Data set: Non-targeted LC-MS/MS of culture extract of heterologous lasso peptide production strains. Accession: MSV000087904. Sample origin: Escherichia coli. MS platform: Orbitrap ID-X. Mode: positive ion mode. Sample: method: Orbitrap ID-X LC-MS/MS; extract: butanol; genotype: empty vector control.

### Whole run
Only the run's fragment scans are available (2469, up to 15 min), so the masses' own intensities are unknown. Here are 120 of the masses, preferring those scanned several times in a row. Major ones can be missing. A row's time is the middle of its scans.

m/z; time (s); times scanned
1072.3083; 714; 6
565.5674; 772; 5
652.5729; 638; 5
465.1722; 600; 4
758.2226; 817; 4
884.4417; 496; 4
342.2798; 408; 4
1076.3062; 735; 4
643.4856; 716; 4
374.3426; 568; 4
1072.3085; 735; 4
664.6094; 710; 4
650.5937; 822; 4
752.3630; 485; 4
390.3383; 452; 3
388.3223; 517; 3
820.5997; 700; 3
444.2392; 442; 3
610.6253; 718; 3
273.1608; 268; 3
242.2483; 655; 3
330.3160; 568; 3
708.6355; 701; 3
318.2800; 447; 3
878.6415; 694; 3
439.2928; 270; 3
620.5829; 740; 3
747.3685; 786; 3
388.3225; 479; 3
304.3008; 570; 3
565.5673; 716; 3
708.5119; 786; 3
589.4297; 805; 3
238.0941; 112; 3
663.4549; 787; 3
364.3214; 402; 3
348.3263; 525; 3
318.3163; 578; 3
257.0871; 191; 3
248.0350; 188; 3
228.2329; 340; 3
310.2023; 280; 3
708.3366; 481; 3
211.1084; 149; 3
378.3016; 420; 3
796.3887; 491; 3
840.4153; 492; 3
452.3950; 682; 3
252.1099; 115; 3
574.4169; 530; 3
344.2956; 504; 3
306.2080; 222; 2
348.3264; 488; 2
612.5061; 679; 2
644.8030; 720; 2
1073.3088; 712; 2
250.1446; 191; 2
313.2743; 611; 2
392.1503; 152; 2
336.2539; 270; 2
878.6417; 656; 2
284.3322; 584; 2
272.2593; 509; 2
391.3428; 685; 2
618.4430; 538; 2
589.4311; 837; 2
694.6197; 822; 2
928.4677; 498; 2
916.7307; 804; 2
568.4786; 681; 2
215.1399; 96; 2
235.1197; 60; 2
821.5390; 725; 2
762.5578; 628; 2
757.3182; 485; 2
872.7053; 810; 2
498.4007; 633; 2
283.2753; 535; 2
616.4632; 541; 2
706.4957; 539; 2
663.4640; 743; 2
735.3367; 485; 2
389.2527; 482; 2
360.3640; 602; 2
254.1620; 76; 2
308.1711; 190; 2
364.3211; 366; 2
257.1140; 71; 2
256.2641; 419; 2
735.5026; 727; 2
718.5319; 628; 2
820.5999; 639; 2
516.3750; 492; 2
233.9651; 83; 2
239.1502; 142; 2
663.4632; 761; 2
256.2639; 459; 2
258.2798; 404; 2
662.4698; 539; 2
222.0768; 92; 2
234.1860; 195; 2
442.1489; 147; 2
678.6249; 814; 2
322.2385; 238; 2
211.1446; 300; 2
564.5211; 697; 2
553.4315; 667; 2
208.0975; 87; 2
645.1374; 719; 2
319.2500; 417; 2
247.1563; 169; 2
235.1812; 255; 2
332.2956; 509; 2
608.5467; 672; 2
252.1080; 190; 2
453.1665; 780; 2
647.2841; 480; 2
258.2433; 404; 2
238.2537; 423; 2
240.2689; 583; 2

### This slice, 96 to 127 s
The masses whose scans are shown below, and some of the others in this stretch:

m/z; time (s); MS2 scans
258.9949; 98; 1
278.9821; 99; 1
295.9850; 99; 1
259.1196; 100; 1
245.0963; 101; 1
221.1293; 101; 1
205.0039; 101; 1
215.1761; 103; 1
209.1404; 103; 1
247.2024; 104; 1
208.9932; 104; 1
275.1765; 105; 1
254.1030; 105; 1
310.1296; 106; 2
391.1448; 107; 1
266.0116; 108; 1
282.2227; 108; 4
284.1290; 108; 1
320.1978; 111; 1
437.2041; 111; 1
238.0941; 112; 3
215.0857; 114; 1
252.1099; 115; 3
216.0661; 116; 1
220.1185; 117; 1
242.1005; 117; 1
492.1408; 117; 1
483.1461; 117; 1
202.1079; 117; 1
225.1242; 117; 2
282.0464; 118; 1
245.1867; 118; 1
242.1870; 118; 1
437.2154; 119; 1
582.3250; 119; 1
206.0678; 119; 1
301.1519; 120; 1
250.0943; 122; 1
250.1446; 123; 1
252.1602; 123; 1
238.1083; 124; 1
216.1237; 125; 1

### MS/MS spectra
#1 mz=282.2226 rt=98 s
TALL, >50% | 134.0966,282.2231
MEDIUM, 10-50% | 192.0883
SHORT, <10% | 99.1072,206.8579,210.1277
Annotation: C20H28N+; most likely C20H27N as [M+H]+. No structure assigned.
Chance of each structure for C20H27N [M+H]+:
- DBDPA, CC(C)(C)c1ccc(Nc2ccc(C(C)(C)C)cc2)cc1 0.10
- N-phenyl-4-(2,4,4-trimethylpentan-2-yl)aniline, CC(C)(C)CC(C)(C)c1ccc(Nc2ccccc2)cc1 0.04
- not listed 0.86
Peaks:
- m/z 134.0966 C9H12N+
- m/z 210.1277 C15H16N+ (C5H12 lost)
- m/z 282.2231 precursor

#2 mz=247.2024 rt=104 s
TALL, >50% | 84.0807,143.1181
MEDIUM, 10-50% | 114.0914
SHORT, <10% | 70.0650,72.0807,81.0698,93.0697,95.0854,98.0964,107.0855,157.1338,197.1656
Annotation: Ranked ion formulas (unconfirmed): C12H27N2O3+ 0.64. Under C12H27N2O3+: assigned ions: 197.1656 C11H21N2O+, 143.1181 C7H15N2O+, 114.0914 C6H12NO+, 84.0807 C5H10N+, 72.0807 C4H10N+, 70.0650 C4H8N+. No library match.

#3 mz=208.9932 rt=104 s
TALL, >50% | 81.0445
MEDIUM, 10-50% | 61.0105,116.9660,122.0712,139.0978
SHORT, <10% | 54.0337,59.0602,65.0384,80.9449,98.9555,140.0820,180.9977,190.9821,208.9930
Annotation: Formula: undetermined. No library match.

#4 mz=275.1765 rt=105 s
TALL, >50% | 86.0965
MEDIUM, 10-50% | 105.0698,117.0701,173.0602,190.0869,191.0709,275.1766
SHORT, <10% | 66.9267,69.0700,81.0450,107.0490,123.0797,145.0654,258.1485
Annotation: Ranked ion formulas (unconfirmed): C16H23N2O2+ 0.89. Top candidate: [M+H]+ of C16H22N2O2. Under C16H23N2O2+: fragment formulas: 190.0869 C11H12NO2+, 173.0602 C11H9O2+, 145.0654 C10H9O+, 123.0797 C8H11O+, 117.0701 C9H9+, 107.0490 C7H7O+, 105.0698 C8H9+, 86.0965 C5H12N+, 81.0450 C4H5N2+, 69.0700 C5H9+. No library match.

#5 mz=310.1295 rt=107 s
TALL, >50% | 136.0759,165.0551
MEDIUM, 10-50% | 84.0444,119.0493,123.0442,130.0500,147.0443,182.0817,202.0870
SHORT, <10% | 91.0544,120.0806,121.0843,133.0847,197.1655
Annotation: C15H20NO6+; most likely C15H19NO6 as [M+H]+. No structure assigned.
Chance of each structure for C15H19NO6 [M+H]+:
- CC(CCC(=O)NC(Cc1ccc(O)cc1)C(=O)O)C(=O)O (in silico) 0.07
- O=C(O)CCCCC(=O)NC(Cc1ccc(O)cc1)C(=O)O (in silico) 0.07
- not listed 0.86
Peaks:
- m/z 84.0444 C4H6NO+
- m/z 91.0544 C7H7+
- m/z 119.0493 C8H7O+
- m/z 120.0806 C8H10N+
- m/z 123.0442 C7H7O2+
- m/z 130.0500 C5H8NO3+
- m/z 136.0759 C8H10NO+
- m/z 147.0443 C9H7O2+
- m/z 165.0551 C9H9O3+
- m/z 182.0817 C9H12NO3+
- m/z 202.0870 C12H12NO2+

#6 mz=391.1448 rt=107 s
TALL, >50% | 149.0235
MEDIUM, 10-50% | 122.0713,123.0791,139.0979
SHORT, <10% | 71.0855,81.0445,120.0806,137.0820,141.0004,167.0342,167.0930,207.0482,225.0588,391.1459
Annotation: By mass alone: 139.0979 C6H11N4+, 122.0713 C6H8N3+. Ranked ion formulas (unconfirmed): C18H23N4O4S+ 0.46. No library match.

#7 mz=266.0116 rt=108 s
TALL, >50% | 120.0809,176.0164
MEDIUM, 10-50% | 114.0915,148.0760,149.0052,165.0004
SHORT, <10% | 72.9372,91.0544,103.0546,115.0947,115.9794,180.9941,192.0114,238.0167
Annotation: Probably not a sample metabolite as such: iron adduct ion, FeC10H12NO4+.

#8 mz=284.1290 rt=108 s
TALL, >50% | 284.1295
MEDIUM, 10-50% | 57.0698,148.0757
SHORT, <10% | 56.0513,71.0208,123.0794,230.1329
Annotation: Tentative composition C17H18NO3+.
Peaks:
- m/z 57.0698 C4H9+
- m/z 148.0757 C9H10NO+
- m/z 284.1295 precursor

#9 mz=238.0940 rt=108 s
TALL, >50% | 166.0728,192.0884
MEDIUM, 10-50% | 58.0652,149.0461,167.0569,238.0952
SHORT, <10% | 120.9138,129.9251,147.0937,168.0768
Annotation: C9H12N5O3+; most likely C9H11N5O3 as [M+H]+. No structure assigned.
Peaks:
- m/z 58.0652 C3H8N+
- m/z 149.0461 C6H5N4O+ (C3H7NO2 lost)
- m/z 166.0728 C6H8N5O+ (C3H4O2 lost)
- m/z 167.0569 C6H7N4O2+ (C3H5NO lost)
- m/z 192.0884 C8H10N5O+ (CH2O2 lost)
- m/z 238.0952 precursor

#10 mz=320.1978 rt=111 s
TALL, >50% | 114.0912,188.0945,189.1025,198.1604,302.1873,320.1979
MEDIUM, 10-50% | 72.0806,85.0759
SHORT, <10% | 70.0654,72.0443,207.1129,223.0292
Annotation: Tentative composition C17H26N3O3+.
Peaks:
- m/z 70.0654 C4H8N+
- m/z 72.0443 C3H6NO+
- m/z 72.0806 C4H10N+
- m/z 85.0759 C4H9N2+
- m/z 114.0912 C6H12NO+
- m/z 188.0945 C11H12N2O+•
- m/z 189.1025 C11H13N2O+
- m/z 198.1604 C10H20N3O+
- m/z 207.1129 C11H15N2O2+
- m/z 302.1873 C17H24N3O2+ (H2O lost)
- m/z 320.1979 precursor

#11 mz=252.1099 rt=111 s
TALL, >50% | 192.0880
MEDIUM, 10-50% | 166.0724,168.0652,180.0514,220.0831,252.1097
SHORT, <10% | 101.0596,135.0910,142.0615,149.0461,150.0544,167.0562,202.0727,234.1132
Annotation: C10H14N5O3+; most likely C10H13N5O3 as [M+H]+. No structure assigned.
Peaks:
- m/z 135.0910 C8H11N2+
- m/z 142.0615 C5H8N3O2+
- m/z 150.0544 C8H8NO2+
- m/z 166.0724 C6H8N5O+ (C4H6O2 lost)
- m/z 167.0562 C6H7N4O2+ (C4H7NO lost)
- m/z 168.0652 C8H10NO3+ (C2H4N4 lost)
- m/z 180.0514 C6H6N5O2+ (C4H8O lost)
- m/z 192.0880 C8H10N5O+ (C2H4O2 lost)
- m/z 202.0727 C9H8N5O+
- m/z 220.0831 C9H10N5O2+ (CH4O lost)
- m/z 252.1097 precursor

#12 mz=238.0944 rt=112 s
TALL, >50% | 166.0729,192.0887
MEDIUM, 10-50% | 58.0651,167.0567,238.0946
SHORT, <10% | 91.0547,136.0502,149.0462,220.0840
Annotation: C9H12N5O3+; most likely C9H11N5O3 as [M+H]+. No structure assigned.
Peaks:
- m/z 58.0651 C3H8N+
- m/z 136.0502 C6H6N3O+
- m/z 166.0729 C6H8N5O+ (C3H4O2 lost)
- m/z 167.0567 C6H7N4O2+ (C3H5NO lost)
- m/z 192.0887 C8H10N5O+ (CH2O2 lost)
- m/z 238.0946 precursor

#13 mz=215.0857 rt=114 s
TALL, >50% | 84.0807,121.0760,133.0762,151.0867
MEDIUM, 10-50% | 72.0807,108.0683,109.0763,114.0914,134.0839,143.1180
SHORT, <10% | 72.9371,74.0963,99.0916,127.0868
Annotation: C9H15N2O2S+; most likely C9H14N2O2S as [M+H]+. No structure assigned.
Peaks:
- m/z 72.0807 C4H10N+
- m/z 74.0963 C4H12N+
- m/z 84.0807 C5H10N+
- m/z 99.0916 C5H11N2+
- m/z 108.0683 C6H8N2+•
- m/z 109.0763 C6H9N2+
- m/z 114.0914 C6H12NO+
- m/z 121.0760 C7H9N2+ (C2H6O2S lost)
- m/z 127.0868 C6H11N2O+ (C3H4OS lost)
- m/z 133.0762 C8H9N2+
- m/z 134.0839 C8H10N2+•
- m/z 143.1180 C7H15N2O+ (C2OS lost)
- m/z 151.0867 C8H11N2O+ (CH4OS lost)

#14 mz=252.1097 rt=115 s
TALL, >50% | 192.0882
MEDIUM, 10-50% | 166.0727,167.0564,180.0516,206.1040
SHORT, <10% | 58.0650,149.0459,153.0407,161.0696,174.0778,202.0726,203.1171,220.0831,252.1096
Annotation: C10H14N5O3+; most likely C10H13N5O3 as [M+H]+. No structure assigned.
Peaks:
- m/z 58.0650 C3H8N+
- m/z 153.0407 C5H5N4O2+ (C5H9NO lost)
- m/z 166.0727 C6H8N5O+ (C4H6O2 lost)
- m/z 167.0564 C6H7N4O2+ (C4H7NO lost)
- m/z 180.0516 C6H6N5O2+ (C4H8O lost)
- m/z 192.0882 C8H10N5O+ (C2H4O2 lost)
- m/z 202.0726 C9H8N5O+
- m/z 206.1040 C9H12N5O+ (CH2O2 lost)
- m/z 220.0831 C9H10N5O2+ (CH4O lost)
- m/z 252.1096 precursor

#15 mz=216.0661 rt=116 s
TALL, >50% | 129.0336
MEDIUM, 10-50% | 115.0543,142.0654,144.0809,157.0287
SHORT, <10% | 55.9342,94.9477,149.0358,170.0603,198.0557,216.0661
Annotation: Composition C12H10NO3+; not identified further.
Peaks:
- m/z 115.0543 C9H7+
- m/z 129.0336 C9H5O+ (C3H5NO2 lost)
- m/z 142.0654 C10H8N+ (C2H2O3 lost)
- m/z 144.0809 C10H10N+ (C2O3 lost)
- m/z 170.0603 C11H8NO+ (CH2O2 lost)
- m/z 198.0557 C12H8NO2+ (H2O lost)
- m/z 216.0661 precursor

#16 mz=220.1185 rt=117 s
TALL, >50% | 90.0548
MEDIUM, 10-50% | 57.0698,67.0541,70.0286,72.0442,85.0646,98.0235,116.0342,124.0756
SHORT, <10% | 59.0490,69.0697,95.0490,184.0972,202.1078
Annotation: Level 2: pantothenic acid | C9H17NO5 | [M+H]+ | CC(C)(CO)C(O)C(=O)NCCC(=O)O A positional isomer or stereoisomer could give the same spectrum.
Peaks:
- m/z 57.0698 C4H9+
- m/z 59.0490 C3H7O+
- m/z 67.0541 C5H7+
- m/z 69.0697 C5H9+
- m/z 70.0286 C3H4NO+
- m/z 72.0442 C3H6NO+
- m/z 85.0646 C5H9O+
- m/z 90.0548 C3H8NO2+
- m/z 95.0490 C6H7O+
- m/z 98.0235 C4H4NO2+
- m/z 116.0342 C4H6NO3+ (piece *C(=O)NCCC(=O)O)
- m/z 124.0756 C7H10NO+
- m/z 184.0972 C9H14NO3+ (2 H2O lost)
- m/z 202.1078 C9H16NO4+ (H2O lost)

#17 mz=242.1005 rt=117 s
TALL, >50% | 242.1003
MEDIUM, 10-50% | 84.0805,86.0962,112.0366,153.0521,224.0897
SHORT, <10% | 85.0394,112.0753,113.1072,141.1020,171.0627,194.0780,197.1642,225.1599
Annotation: Comes out with scan 16, and the two masses fit one molecule, C9H17NO5, as [M+H]+ there and [M+Na]+ here. Likely pantothenic acid, CC(C)(CO)C(O)C(=O)NCCC(=O)O (C9H17NO5, [M+Na]+). Class: Organooxygen compounds.
Chance of each structure for C9H17NO5 [M+Na]+:
- pantothenic acid, CC(C)(CO)C(O)C(=O)NCCC(=O)O 0.76
- 3-[(2,4-dihydroxy-4-methylpentanoyl)amino]propanoic acid, CC(C)(O)CC(O)C(=O)NCCC(=O)O 0.06
- CC(C)(CO)C(O)C(=O)OCCC(N)=O 0.05
- not listed 0.13
Peaks:
- m/z 84.0805 C5H10N+
- m/z 86.0962 C5H12N+
- m/z 112.0366 C3H7NNaO2+
- m/z 112.0753 C6H10NO+
- m/z 153.0521 C6H10NaO3+ (C3H7NO2 lost)
- m/z 171.0627 C6H12NaO4+ (C3H5NO lost)
- m/z 194.0780 C8H13NNaO3+ (CH4O2 lost)
- m/z 224.0897 C9H15NNaO4+ (H2O lost)
- m/z 242.1003 precursor

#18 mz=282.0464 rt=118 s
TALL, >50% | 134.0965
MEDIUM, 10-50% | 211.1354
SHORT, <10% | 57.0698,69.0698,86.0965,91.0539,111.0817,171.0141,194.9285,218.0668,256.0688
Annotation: Ranked ion formulas (unconfirmed): C11H15Cl2FNO2+ 0.69; C9H16NO5S2+ 0.18; C12H13ClN3OS+ 0.13. Top candidate: [M+H]+ of C11H14Cl2FNO2. Under C11H15Cl2FNO2+: fragment formulas: 171.0141 C6H10Cl2F+, 134.0965 C9H12N+, 91.0539 C7H7+, 86.0965 C5H12N+, 69.0698 C5H9+, 57.0698 C4H9+. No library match.

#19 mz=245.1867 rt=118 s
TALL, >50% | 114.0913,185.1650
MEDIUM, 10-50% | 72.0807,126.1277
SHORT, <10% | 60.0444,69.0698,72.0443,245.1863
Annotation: C12H25N2O3+; most likely C12H24N2O3 as [M+H]+. No structure assigned.
Chance of each structure for C12H24N2O3 [M+H]+:
- COC(=O)C(NCCCCNC(C)=O)C(C)C (in silico) 0.13
- not listed 0.87
Peaks:
- m/z 72.0443 C3H6NO+
- m/z 72.0807 C4H10N+
- m/z 114.0913 C6H12NO+
- m/z 126.1277 C8H16N+
- m/z 185.1650 C10H21N2O+ (C2H4O2 lost)
- m/z 245.1863 precursor

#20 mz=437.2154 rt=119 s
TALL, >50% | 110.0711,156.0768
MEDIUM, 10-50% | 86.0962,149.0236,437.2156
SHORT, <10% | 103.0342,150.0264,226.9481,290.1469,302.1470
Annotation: Composition C19H29N6O6+; not identified further. Class: Polypeptides.
Peaks:
- m/z 86.0962 C5H12N+
- m/z 110.0711 C5H8N3+
- m/z 149.0236 C8H5O3+
- m/z 156.0768 C6H10N3O2+
- m/z 437.2156 precursor

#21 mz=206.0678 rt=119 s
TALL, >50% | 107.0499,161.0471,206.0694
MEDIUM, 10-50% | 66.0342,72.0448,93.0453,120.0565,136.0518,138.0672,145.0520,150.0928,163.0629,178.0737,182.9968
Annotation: By mass alone: 93.0453 C5H5N2+, 72.0448 C3H6NO+, 66.0342 C4H4N+. Formula: undetermined. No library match.

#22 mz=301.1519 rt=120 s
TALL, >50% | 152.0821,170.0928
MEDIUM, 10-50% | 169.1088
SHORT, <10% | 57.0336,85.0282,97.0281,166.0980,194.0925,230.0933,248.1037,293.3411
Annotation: C12H21N4O5+; most likely C12H20N4O5 as [M+H]+. No structure assigned.
Chance of each structure for C12H20N4O5 [M+H]+:
- CCCc1nc(C(N)=O)c(N)n1C1OC(CO)C(O)C1O (in silico) 0.10
- not listed 0.90
Peaks:
- m/z 152.0821 C7H10N3O+
- m/z 169.1088 C7H13N4O+
- m/z 170.0928 C7H12N3O2+
- m/z 194.0925 C9H12N3O2+

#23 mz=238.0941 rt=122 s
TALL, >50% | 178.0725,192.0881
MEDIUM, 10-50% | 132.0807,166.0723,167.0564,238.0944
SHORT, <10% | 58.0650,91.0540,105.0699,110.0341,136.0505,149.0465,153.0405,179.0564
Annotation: C9H12N5O3+; most likely C9H11N5O3 as [M+H]+. No structure assigned.
Peaks:
- m/z 58.0650 C3H8N+
- m/z 110.0341 C4H4N3O+
- m/z 136.0505 C6H6N3O+
- m/z 149.0465 C6H5N4O+ (C3H7NO2 lost)
- m/z 153.0405 C5H5N4O2+ (C4H7NO lost)
- m/z 166.0723 C6H8N5O+ (C3H4O2 lost)
- m/z 167.0564 C6H7N4O2+ (C3H5NO lost)
- m/z 178.0725 C7H8N5O+ (C2H4O2 lost)
- m/z 179.0564 C7H7N4O2+ (C2H5NO lost)
- m/z 192.0881 C8H10N5O+ (CH2O2 lost)
- m/z 238.0944 precursor

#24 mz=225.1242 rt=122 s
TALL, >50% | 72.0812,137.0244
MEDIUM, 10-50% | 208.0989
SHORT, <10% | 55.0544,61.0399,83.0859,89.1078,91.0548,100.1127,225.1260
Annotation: Composition C11H17N2O3+; not identified further.

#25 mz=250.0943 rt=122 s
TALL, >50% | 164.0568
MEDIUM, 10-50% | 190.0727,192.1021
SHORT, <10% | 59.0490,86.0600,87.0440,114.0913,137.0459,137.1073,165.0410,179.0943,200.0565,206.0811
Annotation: C10H12N5O3+; most likely C10H11N5O3 as [M+H]+. No structure assigned.
Peaks:
- m/z 59.0490 C3H7O+
- m/z 164.0568 C6H6N5O+ (C4H6O2 lost)
- m/z 165.0410 C6H5N4O2+ (C4H7NO lost)
- m/z 190.0727 C8H8N5O+ (C2H4O2 lost)

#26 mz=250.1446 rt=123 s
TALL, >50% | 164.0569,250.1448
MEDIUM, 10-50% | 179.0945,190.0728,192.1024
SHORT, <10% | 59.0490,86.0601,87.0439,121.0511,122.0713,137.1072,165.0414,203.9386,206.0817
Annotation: By mass alone: 59.0490 C3H7O+. Formula: undetermined. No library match.

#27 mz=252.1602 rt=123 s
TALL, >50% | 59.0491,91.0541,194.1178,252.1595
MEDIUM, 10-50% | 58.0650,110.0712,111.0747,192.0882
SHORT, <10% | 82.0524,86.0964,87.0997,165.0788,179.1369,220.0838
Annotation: C14H22NO3+; most likely C14H21NO3 as [M+H]+. No structure assigned.
Peaks:
- m/z 58.0650 C3H8N+
- m/z 59.0491 C3H7O+
- m/z 91.0541 C7H7+
- m/z 194.1178 C11H16NO2+ (C3H6O lost)
- m/z 252.1595 precursor

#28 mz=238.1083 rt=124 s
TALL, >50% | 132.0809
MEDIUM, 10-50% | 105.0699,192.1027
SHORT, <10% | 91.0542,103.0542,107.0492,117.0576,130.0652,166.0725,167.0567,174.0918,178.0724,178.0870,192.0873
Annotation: Tentatively 2-[(2-methoxyacetyl)amino]-3-phenylpropanoic acid, COCC(=O)NC(Cc1ccccc1)C(=O)O or a related isomer (C12H15NO4, [M+H]+). Class: Carboxylic acids and derivatives.
Chance of each structure for C12H15NO4 [M+H]+:
- 2-[(2-methoxyacetyl)amino]-3-phenylpropanoic acid, COCC(=O)NC(Cc1ccccc1)C(=O)O 0.17
- N-lactoyl-phenylalanine, CC(O)C(=O)NC(Cc1ccccc1)C(=O)O 0.05
- not listed 0.78
Peaks:
- m/z 103.0542 C8H7+
- m/z 105.0699 C8H9+
- m/z 132.0809 C9H10N+
- m/z 174.0918 C11H12NO+ (CH2O2 + H2O lost)
- m/z 178.0870 C10H12NO2+ (C2H4O2 lost)
- m/z 192.1027 C11H14NO2+ (CH2O2 lost)

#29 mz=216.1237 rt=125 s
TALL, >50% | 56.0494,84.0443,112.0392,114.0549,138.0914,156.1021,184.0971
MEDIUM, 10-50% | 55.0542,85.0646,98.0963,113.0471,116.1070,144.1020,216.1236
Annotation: Composition C10H18NO4+; not identified further.
Peaks:
- m/z 55.0542 C4H7+
- m/z 56.0494 C3H6N+
- m/z 84.0443 C4H6NO+
- m/z 85.0646 C5H9O+
- m/z 98.0963 C6H12N+
- m/z 112.0392 C5H6NO2+
- m/z 114.0549 C5H8NO2+
- m/z 116.1070 C6H14NO+
- m/z 138.0914 C8H12NO+ (C2H6O3 lost)
- m/z 144.1020 C7H14NO2+ (C3H4O2 lost)
- m/z 156.1021 C8H14NO2+ (C2H4O2 lost)
- m/z 184.0971 C9H14NO3+ (CH4O lost)
- m/z 216.1236 precursor

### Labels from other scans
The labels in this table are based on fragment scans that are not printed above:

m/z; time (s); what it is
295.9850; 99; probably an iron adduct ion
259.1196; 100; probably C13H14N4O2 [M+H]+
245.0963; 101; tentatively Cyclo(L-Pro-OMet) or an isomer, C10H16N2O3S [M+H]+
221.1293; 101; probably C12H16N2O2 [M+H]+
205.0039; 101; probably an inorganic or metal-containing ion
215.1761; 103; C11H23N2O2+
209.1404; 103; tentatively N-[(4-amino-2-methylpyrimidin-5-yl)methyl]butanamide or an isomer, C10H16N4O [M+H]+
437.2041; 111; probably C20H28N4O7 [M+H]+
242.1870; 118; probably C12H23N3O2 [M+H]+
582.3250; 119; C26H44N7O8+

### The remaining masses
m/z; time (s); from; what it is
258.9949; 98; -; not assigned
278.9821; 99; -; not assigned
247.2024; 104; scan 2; not assigned
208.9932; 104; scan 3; not assigned
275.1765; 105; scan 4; not assigned
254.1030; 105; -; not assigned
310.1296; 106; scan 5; probably C15H19NO6 [M+H]+
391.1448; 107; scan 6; not assigned
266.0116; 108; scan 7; probably an iron adduct ion
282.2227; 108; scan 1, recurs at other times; probably C20H27N [M+H]+ (perhaps background, or a peak's tail)
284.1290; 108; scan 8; tentatively C17H18NO3+
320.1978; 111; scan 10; tentatively C17H26N3O3+
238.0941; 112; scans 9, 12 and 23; probably C9H11N5O3 [M+H]+
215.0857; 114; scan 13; probably C9H14N2O2S [M+H]+
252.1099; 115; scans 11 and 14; probably C10H13N5O3 [M+H]+
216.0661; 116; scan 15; C12H10NO3+
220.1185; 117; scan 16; putatively pantothenic acid, C9H17NO5 [M+H]+
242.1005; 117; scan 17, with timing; probably [M+Na]+ of the molecule that gives 220.1185 (putatively pantothenic acid)
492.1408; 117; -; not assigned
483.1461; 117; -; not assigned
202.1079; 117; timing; probably [M+H-H2O]+ of the molecule that gives 220.1185 (putatively pantothenic acid)
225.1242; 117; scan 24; probably C11H17N2O3+
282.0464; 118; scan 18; not assigned
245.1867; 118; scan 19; probably C12H24N2O3 [M+H]+
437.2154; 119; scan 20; C19H29N6O6+
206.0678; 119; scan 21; not assigned
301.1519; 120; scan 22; probably C12H20N4O5 [M+H]+
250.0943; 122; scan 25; probably C10H11N5O3 [M+H]+
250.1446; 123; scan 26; not assigned
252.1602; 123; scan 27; probably C14H21NO3 [M+H]+
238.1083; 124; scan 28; tentatively 2-[(2-methoxyacetyl)amino]-3-phenylpropanoic acid or an isomer, C12H15NO4 [M+H]+
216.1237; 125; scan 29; C10H18NO4+

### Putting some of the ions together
- At 117 s, 3 masses probably come from one molecule, putatively pantothenic acid (C9H17NO5): 220.1185 [M+H]+, 242.1005 [M+Na]+ and 202.1079 [M+H-H2O]+.